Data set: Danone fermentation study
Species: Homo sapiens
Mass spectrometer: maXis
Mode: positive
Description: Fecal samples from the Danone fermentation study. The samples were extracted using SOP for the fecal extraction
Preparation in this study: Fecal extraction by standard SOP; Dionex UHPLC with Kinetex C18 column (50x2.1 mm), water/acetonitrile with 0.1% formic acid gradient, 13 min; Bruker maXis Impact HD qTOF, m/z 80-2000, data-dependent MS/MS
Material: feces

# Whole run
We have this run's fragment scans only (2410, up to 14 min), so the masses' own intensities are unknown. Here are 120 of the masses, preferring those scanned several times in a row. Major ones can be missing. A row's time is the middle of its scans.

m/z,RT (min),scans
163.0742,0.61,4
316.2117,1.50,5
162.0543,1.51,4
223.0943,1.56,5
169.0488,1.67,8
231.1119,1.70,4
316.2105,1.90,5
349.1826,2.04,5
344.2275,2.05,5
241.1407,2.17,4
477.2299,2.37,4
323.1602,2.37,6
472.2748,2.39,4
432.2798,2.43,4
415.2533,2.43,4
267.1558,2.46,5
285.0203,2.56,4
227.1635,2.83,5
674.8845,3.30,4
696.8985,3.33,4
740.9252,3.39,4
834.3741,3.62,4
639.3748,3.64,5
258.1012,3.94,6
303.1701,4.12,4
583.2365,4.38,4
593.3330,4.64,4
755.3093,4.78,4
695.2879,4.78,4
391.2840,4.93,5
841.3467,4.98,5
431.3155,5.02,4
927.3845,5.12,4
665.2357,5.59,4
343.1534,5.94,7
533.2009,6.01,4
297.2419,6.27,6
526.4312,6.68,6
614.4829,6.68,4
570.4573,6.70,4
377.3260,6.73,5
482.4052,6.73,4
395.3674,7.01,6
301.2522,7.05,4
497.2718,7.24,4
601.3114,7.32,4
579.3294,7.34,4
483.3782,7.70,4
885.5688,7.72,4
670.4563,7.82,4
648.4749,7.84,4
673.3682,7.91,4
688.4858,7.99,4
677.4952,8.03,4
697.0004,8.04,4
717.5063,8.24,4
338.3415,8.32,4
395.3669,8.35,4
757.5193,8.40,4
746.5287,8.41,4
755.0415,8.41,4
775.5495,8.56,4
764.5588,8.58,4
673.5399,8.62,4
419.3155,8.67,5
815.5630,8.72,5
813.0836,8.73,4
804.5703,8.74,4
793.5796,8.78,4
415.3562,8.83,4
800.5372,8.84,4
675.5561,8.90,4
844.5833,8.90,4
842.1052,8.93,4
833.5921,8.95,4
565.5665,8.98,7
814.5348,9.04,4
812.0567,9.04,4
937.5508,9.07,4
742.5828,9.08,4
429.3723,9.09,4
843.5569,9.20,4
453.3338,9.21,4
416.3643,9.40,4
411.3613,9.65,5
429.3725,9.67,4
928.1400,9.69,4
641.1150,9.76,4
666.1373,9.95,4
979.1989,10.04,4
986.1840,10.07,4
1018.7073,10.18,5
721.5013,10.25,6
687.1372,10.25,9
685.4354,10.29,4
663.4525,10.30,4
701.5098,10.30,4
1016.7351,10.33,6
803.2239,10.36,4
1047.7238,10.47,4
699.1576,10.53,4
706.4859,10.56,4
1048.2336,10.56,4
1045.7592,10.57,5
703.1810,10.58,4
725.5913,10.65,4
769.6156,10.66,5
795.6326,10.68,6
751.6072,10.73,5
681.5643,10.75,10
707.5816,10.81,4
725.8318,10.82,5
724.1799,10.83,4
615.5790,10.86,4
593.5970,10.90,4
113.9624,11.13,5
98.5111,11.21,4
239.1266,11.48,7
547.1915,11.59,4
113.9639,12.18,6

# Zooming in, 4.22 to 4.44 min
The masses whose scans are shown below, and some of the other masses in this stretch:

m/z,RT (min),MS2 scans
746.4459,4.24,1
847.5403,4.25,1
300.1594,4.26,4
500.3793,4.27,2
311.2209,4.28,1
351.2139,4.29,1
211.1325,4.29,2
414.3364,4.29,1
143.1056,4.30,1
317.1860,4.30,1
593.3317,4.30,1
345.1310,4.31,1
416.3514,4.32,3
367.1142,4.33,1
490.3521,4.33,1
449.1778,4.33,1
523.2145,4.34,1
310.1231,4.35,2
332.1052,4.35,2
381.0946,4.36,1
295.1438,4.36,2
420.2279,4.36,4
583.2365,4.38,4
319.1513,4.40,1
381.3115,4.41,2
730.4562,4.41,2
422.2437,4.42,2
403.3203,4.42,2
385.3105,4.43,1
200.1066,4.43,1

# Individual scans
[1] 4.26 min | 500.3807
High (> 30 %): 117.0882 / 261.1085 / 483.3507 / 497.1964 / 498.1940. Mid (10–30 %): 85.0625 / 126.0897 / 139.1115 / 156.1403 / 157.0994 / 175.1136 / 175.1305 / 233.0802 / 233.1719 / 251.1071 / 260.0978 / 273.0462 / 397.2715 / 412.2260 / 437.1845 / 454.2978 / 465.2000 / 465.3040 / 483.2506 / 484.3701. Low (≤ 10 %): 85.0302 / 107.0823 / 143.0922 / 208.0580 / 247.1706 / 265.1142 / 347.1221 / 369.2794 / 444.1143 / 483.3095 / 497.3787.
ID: Best ion formula, uncertain: C24H54NO9+. A better scan would help confirm this. Much of the strong signal is not assigned to this ion.

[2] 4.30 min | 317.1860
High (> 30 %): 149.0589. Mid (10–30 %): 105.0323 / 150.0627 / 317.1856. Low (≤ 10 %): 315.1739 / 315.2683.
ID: Likely formula C18H24N2O3 ([M+H]+, ion C18H25N2O3+). (p = 0.86)

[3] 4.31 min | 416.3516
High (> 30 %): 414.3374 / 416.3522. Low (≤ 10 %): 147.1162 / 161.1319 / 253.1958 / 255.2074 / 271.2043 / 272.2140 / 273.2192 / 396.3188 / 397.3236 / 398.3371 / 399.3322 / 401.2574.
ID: Best ion formula, uncertain: C27H46NO2+.

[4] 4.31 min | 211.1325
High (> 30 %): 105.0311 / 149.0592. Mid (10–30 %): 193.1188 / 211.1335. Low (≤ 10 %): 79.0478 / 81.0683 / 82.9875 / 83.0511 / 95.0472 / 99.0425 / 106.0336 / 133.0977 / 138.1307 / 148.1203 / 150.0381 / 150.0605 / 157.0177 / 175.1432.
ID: Likely formula C12H18O3 ([M+H]+, ion C12H19O3+). A better scan would help confirm this. (p = 0.79)

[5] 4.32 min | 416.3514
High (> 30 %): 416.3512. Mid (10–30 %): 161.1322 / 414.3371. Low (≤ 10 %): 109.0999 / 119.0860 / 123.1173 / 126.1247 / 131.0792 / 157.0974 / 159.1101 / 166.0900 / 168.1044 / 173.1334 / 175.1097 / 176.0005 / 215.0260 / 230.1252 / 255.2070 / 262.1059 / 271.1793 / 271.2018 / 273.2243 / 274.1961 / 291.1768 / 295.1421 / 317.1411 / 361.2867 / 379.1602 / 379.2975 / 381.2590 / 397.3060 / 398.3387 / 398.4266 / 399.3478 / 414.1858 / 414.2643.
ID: The ion is C27H46NO2+.

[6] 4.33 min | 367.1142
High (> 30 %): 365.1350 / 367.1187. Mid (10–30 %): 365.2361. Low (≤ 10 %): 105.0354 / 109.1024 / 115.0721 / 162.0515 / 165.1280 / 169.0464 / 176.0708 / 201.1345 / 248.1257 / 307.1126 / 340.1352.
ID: Best ion formula, uncertain: C19H20NaO6+. A better scan would help confirm this. Much of the strong signal is not assigned to this ion.

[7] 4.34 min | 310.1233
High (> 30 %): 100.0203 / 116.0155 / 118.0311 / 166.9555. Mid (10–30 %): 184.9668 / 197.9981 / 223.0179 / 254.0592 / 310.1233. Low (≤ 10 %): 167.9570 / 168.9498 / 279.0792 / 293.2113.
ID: Peaks explained: 166.9555 C3H4O4PS+, 116.0155 C4H6NOS+. Likely formula C12H24NO4PS ([M+H]+, ion C12H25NO4PS+). (p = 0.83)

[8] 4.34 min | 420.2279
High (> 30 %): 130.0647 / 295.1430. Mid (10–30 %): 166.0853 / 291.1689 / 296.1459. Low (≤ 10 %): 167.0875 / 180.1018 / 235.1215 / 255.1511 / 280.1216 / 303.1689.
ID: Assigned ions: 295.1430 C18H19N2O2+, 166.0853 C9H12NO2+, 130.0647 C9H8N+. Best ion formula, uncertain: C25H30N3O3+. (p = 0.61)

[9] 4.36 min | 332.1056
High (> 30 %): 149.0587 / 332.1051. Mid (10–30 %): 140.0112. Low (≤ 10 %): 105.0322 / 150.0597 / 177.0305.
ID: Comes out with scan 7, and together they fit one molecule, C12H24NO4PS, as [M+H]+ there and [M+Na]+ here. From this scan alone: Likely formula C18H18ClNO3 ([M+H]+, ion C18H19ClNO3+). A better scan would help confirm this. (p = 0.73)

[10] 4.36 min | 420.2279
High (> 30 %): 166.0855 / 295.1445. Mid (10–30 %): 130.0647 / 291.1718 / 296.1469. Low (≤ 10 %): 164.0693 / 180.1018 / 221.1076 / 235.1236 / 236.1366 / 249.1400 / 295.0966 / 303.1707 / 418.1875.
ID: Best ion formula, uncertain: C25H30N3O3+. (p = 0.61)

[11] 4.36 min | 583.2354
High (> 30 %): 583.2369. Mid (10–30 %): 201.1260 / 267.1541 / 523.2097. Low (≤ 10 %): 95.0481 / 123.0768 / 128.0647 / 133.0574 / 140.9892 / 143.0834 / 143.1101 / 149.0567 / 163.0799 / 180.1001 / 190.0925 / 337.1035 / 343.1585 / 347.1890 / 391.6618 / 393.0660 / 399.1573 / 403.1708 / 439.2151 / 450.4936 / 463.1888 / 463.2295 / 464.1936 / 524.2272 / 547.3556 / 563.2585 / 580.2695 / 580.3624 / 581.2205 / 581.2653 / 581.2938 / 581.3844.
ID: The ion is C26H40NaO13+. A better scan would help confirm this.

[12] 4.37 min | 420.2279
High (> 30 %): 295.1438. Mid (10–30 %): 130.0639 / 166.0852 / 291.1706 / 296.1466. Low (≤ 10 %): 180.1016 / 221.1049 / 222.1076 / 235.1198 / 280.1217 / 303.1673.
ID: Fragments: 295.1438 C18H19N2O2+, 291.1706 C16H23N2O3+, 180.1016 C10H14NO2+, 166.0852 C9H12NO2+, 130.0639 C9H8N+. Best ion formula, uncertain: C25H30N3O3+. (p = 0.61)

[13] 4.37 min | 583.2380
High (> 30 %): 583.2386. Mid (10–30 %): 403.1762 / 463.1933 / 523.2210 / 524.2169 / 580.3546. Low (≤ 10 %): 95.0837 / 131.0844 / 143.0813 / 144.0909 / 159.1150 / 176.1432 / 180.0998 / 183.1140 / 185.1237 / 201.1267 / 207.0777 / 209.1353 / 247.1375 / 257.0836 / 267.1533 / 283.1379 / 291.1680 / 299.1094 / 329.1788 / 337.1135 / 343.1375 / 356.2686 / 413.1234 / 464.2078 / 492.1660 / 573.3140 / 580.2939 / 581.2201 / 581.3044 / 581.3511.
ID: Best ion formula, uncertain: C26H40NaO13+. A better scan would help confirm this.

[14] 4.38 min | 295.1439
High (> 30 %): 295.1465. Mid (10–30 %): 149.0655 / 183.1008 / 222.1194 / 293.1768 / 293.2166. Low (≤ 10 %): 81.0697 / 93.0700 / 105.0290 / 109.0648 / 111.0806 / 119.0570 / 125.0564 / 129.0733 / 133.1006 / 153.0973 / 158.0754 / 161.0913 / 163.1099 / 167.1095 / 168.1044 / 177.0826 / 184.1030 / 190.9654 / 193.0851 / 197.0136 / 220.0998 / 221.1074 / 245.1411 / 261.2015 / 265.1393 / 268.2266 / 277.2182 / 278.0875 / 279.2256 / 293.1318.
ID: By mass alone: 161.0913 C6H13N2O3+, 133.1006 C10H13+, 111.0806 C7H11O+, 93.0700 C7H9+, 81.0697 C6H9+.

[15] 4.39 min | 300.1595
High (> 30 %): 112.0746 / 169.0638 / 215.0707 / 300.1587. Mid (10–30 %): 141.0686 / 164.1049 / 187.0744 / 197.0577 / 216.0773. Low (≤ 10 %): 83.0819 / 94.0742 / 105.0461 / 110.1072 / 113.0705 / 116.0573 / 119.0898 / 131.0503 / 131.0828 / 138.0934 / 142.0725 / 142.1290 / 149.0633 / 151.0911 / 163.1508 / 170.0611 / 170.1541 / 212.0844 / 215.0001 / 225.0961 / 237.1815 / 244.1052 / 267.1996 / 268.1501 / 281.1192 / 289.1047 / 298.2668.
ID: Best ion formula, uncertain: C18H22NO3+. (p = 0.83).
Ranked candidates for C18H21NO3 [M+H]+:
- 19% CC(C=CC(=O)N1CCCCC1)=Cc1ccc2c(c1)OCO2
- 10% O=C(CC=CC=Cc1ccc2c(c1)OCO2)N1CCCCC1
- 3% O=C(C=CC=CC=Cc1ccc(O)c(O)c1)N1CCCCC1
- 68% something else

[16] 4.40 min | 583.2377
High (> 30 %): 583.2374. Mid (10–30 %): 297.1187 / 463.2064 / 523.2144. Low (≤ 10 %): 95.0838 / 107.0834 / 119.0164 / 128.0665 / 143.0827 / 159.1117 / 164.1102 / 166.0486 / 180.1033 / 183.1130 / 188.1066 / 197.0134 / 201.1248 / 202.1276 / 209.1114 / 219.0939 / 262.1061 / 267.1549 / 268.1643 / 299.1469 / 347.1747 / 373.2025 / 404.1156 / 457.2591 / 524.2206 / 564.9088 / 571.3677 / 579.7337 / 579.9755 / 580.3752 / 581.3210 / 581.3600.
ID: Best ion formula, uncertain: C26H40NaO13+. A better scan would help confirm this.

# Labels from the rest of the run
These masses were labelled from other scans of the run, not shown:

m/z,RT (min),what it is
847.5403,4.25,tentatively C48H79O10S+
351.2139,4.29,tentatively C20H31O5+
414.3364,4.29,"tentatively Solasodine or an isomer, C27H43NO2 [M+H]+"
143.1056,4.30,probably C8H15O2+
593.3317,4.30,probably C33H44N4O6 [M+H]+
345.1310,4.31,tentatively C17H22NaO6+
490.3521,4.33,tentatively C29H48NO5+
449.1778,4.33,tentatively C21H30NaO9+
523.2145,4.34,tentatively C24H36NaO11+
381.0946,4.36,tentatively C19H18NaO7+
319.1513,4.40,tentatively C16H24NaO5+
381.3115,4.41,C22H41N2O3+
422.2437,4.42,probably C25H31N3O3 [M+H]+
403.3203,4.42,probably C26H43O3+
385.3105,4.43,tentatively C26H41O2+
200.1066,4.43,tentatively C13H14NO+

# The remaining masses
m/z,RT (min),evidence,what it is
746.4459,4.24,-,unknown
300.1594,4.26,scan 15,tentatively C18H22NO3+
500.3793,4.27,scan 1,tentatively C24H54NO9+ (the spectrum may be mixed)
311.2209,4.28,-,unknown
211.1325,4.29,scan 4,probably C12H18O3 [M+H]+
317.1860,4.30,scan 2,probably C18H24N2O3 [M+H]+
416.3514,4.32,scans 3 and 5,tentatively C27H46NO2+
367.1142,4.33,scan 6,tentatively C19H20NaO6+ (the spectrum may be mixed)
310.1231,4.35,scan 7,probably C12H24NO4PS [M+H]+
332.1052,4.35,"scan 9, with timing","probably C18H18ClNO3 [M+H]+, though it may just be [M+Na]+ of the molecule that gives 310.1231 (C12H24NO4PS)"
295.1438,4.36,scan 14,unknown
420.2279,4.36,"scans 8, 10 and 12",tentatively C25H30N3O3+
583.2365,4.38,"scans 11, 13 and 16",probably C26H40NaO13+
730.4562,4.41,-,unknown